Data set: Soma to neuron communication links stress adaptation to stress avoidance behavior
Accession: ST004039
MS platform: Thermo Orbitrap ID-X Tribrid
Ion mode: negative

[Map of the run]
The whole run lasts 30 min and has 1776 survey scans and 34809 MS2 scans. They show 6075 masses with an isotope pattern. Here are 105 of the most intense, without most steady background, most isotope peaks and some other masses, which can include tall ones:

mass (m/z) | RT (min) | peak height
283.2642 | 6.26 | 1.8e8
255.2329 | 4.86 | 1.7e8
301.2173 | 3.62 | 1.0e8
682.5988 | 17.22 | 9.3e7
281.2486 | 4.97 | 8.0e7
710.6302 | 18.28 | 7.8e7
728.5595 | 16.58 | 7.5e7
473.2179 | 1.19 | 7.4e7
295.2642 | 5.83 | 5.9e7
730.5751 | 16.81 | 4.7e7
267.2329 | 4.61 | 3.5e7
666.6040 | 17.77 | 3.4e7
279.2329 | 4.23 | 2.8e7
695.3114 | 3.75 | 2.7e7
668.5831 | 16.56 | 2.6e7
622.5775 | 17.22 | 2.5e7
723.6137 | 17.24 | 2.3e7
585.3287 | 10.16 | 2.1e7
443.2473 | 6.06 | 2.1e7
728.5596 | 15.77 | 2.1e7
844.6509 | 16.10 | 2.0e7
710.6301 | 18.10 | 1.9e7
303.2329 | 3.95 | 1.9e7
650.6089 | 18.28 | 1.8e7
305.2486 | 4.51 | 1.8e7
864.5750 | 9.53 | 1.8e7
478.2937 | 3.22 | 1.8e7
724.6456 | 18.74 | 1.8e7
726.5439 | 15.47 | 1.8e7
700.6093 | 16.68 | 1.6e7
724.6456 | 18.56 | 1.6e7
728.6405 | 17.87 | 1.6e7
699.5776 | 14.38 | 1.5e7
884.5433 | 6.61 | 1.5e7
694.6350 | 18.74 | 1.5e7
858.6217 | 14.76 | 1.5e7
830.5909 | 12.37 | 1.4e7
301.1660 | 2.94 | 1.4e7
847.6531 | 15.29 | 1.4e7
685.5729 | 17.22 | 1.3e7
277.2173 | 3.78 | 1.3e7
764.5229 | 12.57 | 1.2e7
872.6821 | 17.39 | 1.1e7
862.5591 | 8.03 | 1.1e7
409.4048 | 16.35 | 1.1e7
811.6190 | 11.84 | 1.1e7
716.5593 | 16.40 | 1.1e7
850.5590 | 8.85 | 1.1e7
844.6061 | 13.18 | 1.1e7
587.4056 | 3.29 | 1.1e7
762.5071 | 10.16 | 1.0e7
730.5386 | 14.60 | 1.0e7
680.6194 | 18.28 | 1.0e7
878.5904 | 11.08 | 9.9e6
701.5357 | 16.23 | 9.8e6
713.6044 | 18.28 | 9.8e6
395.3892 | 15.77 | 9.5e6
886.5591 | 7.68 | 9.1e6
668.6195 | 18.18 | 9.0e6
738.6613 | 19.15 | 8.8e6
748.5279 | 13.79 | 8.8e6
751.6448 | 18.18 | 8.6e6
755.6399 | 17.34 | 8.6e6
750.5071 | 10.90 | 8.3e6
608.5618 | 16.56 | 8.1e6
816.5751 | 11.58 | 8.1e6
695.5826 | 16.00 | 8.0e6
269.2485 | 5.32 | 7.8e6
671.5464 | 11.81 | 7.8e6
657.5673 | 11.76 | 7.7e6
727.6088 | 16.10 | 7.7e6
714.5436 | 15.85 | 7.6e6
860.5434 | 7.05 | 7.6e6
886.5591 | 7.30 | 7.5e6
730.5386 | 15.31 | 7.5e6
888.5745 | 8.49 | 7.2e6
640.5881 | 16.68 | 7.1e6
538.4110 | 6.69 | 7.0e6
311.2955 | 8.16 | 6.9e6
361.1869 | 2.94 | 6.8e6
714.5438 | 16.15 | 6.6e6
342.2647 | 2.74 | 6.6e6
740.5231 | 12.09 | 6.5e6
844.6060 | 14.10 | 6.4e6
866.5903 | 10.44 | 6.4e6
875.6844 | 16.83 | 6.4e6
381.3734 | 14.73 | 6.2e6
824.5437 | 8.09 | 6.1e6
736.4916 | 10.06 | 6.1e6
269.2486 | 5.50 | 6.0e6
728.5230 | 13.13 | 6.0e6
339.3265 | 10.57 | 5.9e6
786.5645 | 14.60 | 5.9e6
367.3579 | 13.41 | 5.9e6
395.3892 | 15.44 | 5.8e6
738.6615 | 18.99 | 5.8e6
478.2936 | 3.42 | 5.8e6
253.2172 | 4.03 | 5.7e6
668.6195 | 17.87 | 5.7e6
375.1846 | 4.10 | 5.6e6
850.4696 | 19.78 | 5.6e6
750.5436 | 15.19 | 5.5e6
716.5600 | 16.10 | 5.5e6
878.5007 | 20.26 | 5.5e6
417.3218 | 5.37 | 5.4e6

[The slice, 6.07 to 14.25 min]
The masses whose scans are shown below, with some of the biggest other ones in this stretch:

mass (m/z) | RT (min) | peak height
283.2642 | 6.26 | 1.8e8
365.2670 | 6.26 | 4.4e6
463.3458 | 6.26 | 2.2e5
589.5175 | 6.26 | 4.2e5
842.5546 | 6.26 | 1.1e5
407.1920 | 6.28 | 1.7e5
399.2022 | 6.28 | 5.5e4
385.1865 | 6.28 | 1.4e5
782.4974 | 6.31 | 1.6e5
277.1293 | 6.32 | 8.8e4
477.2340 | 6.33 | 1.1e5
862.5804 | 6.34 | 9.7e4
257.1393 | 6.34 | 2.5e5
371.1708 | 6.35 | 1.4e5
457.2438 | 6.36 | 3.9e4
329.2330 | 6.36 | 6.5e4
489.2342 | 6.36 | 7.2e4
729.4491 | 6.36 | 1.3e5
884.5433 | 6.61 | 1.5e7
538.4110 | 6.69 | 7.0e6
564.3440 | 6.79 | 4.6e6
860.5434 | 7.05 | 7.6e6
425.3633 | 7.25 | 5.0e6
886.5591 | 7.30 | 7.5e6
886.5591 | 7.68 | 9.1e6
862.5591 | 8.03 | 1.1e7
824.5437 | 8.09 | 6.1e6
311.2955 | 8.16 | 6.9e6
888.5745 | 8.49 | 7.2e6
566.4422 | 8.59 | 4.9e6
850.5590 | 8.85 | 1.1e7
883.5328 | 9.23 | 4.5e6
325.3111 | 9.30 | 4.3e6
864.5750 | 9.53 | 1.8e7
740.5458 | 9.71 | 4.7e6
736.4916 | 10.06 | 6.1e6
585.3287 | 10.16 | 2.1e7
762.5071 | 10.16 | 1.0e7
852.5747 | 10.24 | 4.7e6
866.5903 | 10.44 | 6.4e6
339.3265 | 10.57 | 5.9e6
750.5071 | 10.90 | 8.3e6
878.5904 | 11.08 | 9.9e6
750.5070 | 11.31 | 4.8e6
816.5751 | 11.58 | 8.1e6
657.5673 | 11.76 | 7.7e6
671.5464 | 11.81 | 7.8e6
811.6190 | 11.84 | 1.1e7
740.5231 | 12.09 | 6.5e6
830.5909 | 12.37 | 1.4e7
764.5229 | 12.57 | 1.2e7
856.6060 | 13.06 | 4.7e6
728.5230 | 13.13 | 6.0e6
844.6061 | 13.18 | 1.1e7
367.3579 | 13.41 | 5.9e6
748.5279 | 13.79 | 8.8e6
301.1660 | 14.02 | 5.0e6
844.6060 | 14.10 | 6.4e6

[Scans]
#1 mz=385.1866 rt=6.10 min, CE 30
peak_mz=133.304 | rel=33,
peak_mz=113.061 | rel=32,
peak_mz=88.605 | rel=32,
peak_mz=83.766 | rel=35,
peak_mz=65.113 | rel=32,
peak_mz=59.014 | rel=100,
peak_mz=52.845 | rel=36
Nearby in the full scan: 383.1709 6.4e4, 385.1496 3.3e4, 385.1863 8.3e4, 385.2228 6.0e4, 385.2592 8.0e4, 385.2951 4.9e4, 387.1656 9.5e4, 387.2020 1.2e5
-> Best ion formula, uncertain: C19H29O8-. A better scan would help confirm this. The spectrum may be mixed.

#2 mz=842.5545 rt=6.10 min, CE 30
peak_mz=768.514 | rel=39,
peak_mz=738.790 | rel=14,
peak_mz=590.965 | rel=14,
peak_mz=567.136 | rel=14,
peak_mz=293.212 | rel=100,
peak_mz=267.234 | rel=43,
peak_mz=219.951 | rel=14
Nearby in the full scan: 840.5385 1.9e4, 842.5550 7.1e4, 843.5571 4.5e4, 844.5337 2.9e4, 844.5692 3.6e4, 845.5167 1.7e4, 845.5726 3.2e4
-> Ion formula C45H81NO11P-; adduct and structure open.
Peak formulas, by exact mass:
- m/z 219.951 CH3NO10P-
- m/z 267.234 C17H31O2-
- m/z 293.212 C18H29O3-

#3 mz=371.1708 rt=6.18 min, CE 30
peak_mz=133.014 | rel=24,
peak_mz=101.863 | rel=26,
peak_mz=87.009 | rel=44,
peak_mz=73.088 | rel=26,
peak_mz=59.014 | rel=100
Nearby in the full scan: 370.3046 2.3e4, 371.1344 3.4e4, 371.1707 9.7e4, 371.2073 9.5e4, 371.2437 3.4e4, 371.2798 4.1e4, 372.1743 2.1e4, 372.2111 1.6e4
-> Best ion formula, uncertain: C18H27O8-. The spectrum may be mixed.
Peak formulas, by exact mass:
- m/z 59.014 C2H3O2-
- m/z 87.009 C3H3O3-
- m/z 133.014 C4H5O5-

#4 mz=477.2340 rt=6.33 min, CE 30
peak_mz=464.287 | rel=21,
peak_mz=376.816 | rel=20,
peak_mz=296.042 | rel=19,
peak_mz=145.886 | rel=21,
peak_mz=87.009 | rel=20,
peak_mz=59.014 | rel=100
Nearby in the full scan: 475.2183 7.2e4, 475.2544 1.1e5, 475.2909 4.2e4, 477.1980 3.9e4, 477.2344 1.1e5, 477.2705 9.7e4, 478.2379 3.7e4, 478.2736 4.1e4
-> Best ion formula, uncertain: C22H37O11-. A better scan would help confirm this. The spectrum may be mixed.
Peak formulas, by exact mass:
- m/z 59.014 C2H3O2-
- m/z 87.009 C3H3O3-

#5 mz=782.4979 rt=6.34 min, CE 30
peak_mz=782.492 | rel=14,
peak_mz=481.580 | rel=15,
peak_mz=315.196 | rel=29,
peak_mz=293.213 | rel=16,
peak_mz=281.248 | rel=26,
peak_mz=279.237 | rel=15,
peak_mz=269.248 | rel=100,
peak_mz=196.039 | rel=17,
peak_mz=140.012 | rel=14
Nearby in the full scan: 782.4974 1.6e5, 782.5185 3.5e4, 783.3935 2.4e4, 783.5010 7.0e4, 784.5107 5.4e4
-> Ion C42H73NO10P-, likely [M-H]- of C42H74NO10P; structure open.
Possible structures for C42H74NO10P [M-H]- (probability):
- CCCCCCCCCCCCCCCCC(=O)OCC(COP(=O)(O)OCCN)OC(=O)CCCC=CCC1C=CC(=O)C1C=CC(O)CCCCC (in silico): 10%
- CCCCCCCCCCCCCCCCC(=O)OC(COC(=O)CCCC=CCC1C=CC(=O)C1C=CC(O)CCCCC)COP(=O)(O)OCCN (in silico): 9%
- something else: 81%
Peak formulas, by exact mass:
- m/z 140.012 C2H7NO4P-
- m/z 196.039 C5H11NO5P-
- m/z 269.248 C17H33O2-
- m/z 281.248 C18H33O2-
- m/z 293.213 C18H29O3-
- m/z 315.196 C20H27O3-
- m/z 782.492 C42H73NO10P- (precursor)

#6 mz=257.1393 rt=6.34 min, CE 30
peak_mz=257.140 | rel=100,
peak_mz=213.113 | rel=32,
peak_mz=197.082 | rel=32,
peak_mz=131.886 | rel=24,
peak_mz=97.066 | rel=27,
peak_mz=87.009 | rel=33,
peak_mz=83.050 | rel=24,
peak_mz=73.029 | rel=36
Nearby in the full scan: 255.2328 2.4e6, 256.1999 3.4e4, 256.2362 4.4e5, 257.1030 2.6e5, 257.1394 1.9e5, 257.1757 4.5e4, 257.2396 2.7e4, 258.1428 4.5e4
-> Best ion formula, uncertain: C13H21O5-. The spectrum may be mixed.
Peak formulas, by exact mass:
- m/z 73.029 C3H5O2- (loss of C10H16O3)
- m/z 83.050 C5H7O- (loss of C8H14O4)
- m/z 87.009 C3H3O3- (loss of C10H18O2)
- m/z 97.066 C6H9O- (loss of C7H12O4)
- m/z 197.082 C10H13O4- (loss of C3H8O)
- m/z 213.113 C11H17O4- (loss of C2H4O)
- m/z 257.140 C13H21O5- (precursor)

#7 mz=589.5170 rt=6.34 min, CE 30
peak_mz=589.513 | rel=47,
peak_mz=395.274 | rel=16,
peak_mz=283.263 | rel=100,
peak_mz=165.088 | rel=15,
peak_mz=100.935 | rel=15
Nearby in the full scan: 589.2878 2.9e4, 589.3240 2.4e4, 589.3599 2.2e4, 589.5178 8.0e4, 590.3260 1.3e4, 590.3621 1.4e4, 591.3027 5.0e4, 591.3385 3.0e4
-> Best ion formula, uncertain: C36H70NaO4-. Another ion of the same compound would help confirm this.
Peak formulas, by exact mass:
- m/z 283.263 C18H35O2-
- m/z 589.513 C36H70NaO4- (precursor)

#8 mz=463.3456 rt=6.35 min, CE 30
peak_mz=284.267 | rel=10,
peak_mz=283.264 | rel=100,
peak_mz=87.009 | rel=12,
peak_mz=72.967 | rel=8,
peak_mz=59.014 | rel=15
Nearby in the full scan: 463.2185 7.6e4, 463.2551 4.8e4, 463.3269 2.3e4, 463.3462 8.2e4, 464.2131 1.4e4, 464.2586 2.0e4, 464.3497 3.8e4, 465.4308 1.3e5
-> Candidate ion formulas, none certain: C25H51O5S-, score 0.30. The spectrum may be mixed.

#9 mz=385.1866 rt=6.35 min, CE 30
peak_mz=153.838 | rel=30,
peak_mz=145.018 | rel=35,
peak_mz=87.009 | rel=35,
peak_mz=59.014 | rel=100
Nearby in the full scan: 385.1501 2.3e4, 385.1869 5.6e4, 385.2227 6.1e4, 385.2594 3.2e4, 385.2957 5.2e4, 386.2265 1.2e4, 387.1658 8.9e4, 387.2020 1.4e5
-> Best ion formula, uncertain: C19H29O8-. The spectrum may be mixed.
Peak formulas, by exact mass:
- m/z 59.014 C2H3O2-
- m/z 87.009 C3H3O3-

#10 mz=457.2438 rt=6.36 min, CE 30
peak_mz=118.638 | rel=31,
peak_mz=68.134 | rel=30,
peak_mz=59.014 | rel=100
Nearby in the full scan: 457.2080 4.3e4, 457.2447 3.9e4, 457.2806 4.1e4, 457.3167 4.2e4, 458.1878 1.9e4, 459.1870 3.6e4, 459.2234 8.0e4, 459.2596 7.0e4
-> Ion formula C23H37O9-; adduct and structure open. Another ion of the same compound would help confirm this. The spectrum may be mixed.
Peak formulas, by exact mass:
- m/z 59.014 C2H3O2-

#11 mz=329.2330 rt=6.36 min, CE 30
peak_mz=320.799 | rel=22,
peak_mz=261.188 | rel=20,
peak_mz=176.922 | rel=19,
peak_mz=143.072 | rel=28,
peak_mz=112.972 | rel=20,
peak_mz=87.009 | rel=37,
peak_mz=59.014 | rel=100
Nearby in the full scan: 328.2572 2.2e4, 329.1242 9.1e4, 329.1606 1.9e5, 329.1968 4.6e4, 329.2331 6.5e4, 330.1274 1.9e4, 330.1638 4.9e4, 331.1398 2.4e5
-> Best ion formula, uncertain: C18H33O5-. The spectrum may be mixed.
Peak formulas, by exact mass:
- m/z 59.014 C2H3O2-
- m/z 87.009 C3H3O3-
- m/z 143.072 C7H11O3- (loss of C11H22O2)

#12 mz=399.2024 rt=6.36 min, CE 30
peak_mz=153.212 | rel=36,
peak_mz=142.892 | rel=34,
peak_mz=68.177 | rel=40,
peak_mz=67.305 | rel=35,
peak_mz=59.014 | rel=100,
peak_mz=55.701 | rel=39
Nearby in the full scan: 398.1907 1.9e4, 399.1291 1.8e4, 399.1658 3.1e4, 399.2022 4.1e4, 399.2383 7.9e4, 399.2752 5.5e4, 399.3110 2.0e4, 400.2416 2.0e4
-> Best ion formula, uncertain: C20H31O8-. A better scan would help confirm this. Much of the strong signal is not assigned to this ion. The spectrum may be mixed.

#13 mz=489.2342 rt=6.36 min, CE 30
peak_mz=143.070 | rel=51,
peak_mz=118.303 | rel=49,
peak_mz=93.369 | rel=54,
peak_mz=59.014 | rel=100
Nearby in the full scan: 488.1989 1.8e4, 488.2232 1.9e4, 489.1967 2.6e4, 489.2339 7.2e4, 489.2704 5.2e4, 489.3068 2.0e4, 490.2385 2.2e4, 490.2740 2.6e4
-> Best ion formula, uncertain: C23H37O11-. A better scan would help confirm this. The spectrum may be mixed.
Peak formulas, by exact mass:
- m/z 59.014 C2H3O2-
- m/z 143.070 C7H11O3-

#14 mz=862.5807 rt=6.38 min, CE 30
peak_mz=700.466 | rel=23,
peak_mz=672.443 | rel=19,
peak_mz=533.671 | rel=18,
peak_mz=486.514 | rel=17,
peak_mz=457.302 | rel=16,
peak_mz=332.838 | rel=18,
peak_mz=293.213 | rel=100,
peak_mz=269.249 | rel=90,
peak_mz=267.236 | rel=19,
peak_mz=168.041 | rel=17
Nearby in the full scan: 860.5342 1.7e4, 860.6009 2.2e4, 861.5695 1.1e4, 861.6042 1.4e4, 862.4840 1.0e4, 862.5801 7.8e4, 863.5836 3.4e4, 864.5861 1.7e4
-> A weak lead: PS 37:1, C43H82NO10P, [M+CH3COO]-.
Peak formulas, by exact mass:
- m/z 269.249 C17H33O2-
- m/z 293.213 C18H29O3-

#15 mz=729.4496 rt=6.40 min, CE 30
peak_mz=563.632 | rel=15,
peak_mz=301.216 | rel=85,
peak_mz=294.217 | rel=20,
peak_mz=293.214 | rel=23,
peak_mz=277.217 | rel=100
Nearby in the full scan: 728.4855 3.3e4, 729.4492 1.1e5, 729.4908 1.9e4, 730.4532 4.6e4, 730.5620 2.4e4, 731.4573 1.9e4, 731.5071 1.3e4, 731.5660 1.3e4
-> Best ion formula, uncertain: C42H66O8P-. A better scan would help confirm this.

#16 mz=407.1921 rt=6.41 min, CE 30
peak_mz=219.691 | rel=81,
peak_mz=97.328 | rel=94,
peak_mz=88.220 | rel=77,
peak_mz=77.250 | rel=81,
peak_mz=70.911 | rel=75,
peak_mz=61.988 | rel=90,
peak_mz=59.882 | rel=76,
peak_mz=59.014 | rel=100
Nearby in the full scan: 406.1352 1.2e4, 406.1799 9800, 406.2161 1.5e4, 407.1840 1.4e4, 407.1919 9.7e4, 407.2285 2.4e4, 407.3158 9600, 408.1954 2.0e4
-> Best ion formula, uncertain: C18H31O10-. A better scan would help confirm this. Much of the strong signal is not assigned to this ion.

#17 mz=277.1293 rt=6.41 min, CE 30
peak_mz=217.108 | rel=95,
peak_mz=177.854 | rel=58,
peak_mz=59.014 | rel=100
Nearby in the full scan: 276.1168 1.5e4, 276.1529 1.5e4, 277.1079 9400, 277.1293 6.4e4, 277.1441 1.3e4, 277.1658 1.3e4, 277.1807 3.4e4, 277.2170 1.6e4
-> Best ion formula, uncertain: C12H21O7-. The spectrum may be mixed.
Peak formulas, by exact mass:
- m/z 59.014 C2H3O2-
- m/z 217.108 C10H17O5- (loss of C2H4O2)

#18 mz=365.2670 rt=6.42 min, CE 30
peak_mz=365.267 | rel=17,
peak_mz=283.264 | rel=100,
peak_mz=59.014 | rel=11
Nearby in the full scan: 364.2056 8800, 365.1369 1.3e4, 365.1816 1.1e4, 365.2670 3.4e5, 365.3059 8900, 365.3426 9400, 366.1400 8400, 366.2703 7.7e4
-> Ion formula C20H38NaO4-; adduct and structure open. Another ion of the same compound would help confirm this.
Peak formulas, by exact mass:
- m/z 59.014 C2H3O2-
- m/z 283.264 C18H35O2- (loss of C2H3NaO2)
- m/z 365.267 C20H38NaO4- (precursor)

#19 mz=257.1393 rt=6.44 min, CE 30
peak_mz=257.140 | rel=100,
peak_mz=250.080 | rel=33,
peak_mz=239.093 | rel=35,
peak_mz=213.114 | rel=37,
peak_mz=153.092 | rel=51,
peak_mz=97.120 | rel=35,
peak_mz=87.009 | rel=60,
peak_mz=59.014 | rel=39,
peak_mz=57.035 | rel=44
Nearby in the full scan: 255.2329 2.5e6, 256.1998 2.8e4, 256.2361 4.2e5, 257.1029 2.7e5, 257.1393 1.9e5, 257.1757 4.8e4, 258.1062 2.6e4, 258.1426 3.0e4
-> Ion formula C13H21O5-; adduct and structure open.
Peak formulas, by exact mass:
- m/z 57.035 C3H5O-
- m/z 59.014 C2H3O2- (loss of C11H18O3)
- m/z 87.009 C3H3O3- (loss of C10H18O2)
- m/z 153.092 C9H13O2- (loss of C4H8O3)
- m/z 213.114 C11H17O4- (loss of C2H4O)
- m/z 257.140 C13H21O5- (precursor)

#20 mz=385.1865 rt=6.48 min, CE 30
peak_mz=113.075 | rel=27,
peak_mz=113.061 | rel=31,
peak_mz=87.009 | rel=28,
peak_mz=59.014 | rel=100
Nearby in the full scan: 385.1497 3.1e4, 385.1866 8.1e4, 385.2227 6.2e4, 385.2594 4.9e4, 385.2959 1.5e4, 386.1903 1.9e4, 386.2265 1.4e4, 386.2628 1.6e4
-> Ion formula C19H29O8-; adduct and structure open.
Peak formulas, by exact mass:
- m/z 59.014 C2H3O2-
- m/z 87.009 C3H3O3-
- m/z 113.061 C6H9O2-

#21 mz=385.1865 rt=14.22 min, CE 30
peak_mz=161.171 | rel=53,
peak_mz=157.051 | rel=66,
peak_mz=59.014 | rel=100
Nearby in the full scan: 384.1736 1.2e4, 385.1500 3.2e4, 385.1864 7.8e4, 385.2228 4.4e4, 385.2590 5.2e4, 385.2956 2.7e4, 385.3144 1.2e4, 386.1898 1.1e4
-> Best ion formula, uncertain: C19H29O8-. A better scan would help confirm this. The spectrum may be mixed.
Peak formulas, by exact mass:
- m/z 59.014 C2H3O2-
- m/z 157.051 C7H9O4-

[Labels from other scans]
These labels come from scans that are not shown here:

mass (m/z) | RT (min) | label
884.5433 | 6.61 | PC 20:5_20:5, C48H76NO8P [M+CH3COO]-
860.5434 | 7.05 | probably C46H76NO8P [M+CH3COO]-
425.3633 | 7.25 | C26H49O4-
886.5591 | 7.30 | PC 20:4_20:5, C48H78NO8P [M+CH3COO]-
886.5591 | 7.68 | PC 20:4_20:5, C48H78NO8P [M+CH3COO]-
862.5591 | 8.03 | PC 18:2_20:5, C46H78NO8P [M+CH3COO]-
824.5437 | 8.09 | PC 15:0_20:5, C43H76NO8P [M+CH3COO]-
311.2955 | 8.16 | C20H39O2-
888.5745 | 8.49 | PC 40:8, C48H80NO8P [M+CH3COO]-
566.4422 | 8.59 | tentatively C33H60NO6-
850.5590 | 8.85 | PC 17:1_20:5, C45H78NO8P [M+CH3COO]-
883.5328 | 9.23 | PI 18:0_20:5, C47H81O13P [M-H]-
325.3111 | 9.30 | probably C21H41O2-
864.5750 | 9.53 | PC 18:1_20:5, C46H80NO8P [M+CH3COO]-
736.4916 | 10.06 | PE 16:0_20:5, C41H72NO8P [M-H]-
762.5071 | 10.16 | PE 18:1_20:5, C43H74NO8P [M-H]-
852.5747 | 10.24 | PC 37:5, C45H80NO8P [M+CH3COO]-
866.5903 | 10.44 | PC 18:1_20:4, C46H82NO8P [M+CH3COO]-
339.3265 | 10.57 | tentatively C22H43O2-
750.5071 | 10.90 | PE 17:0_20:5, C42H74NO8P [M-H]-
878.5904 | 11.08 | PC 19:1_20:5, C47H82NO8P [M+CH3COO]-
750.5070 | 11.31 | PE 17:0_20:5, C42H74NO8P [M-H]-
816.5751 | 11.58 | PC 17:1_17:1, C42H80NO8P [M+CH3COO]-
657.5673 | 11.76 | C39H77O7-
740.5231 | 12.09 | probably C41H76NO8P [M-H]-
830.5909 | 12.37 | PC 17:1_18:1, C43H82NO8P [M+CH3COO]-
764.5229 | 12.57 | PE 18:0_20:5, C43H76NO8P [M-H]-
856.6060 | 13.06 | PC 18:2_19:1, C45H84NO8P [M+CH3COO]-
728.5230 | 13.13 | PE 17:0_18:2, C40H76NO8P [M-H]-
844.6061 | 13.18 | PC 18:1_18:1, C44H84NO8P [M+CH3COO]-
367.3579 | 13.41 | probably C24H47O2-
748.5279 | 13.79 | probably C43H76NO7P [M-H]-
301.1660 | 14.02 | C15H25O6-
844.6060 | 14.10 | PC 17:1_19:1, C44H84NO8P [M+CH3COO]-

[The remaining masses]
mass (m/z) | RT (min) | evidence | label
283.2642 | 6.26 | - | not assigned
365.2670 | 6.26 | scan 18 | probably C20H38NaO4-
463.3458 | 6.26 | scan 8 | not assigned
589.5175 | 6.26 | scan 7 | tentatively C36H70NaO4-
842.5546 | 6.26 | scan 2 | C45H81NO11P-
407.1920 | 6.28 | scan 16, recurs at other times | tentatively C18H31O10- (the spectrum may be mixed) (perhaps background, or a peak's tail)
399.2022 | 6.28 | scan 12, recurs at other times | tentatively C20H31O8- (the spectrum may be mixed) (perhaps background, or a peak's tail)
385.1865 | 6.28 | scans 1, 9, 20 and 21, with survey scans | probably an isotope peak of 383.1893, and not the ion that its scan alone suggests
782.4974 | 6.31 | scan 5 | probably C42H74NO10P [M-H]-
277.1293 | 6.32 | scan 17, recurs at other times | tentatively C12H21O7- (the spectrum may be mixed) (perhaps background, or a peak's tail)
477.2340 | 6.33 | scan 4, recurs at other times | tentatively C22H37O11- (the spectrum may be mixed) (perhaps background, or a peak's tail)
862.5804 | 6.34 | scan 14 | tentatively PS 37:1, C43H82NO10P [M+CH3COO]-
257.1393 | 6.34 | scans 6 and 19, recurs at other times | tentatively C13H21O5- (the spectrum may be mixed) (perhaps background, or a peak's tail)
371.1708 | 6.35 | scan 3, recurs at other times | tentatively C18H27O8- (the spectrum may be mixed) (perhaps background, or a peak's tail)
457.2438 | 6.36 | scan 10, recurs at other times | probably C23H37O9- (the spectrum may be mixed) (perhaps background, or a peak's tail)
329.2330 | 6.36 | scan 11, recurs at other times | tentatively C18H33O5- (the spectrum may be mixed) (perhaps background, or a peak's tail)
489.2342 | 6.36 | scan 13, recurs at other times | tentatively C23H37O11- (the spectrum may be mixed) (perhaps background, or a peak's tail)
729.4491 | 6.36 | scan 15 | tentatively C42H66O8P-
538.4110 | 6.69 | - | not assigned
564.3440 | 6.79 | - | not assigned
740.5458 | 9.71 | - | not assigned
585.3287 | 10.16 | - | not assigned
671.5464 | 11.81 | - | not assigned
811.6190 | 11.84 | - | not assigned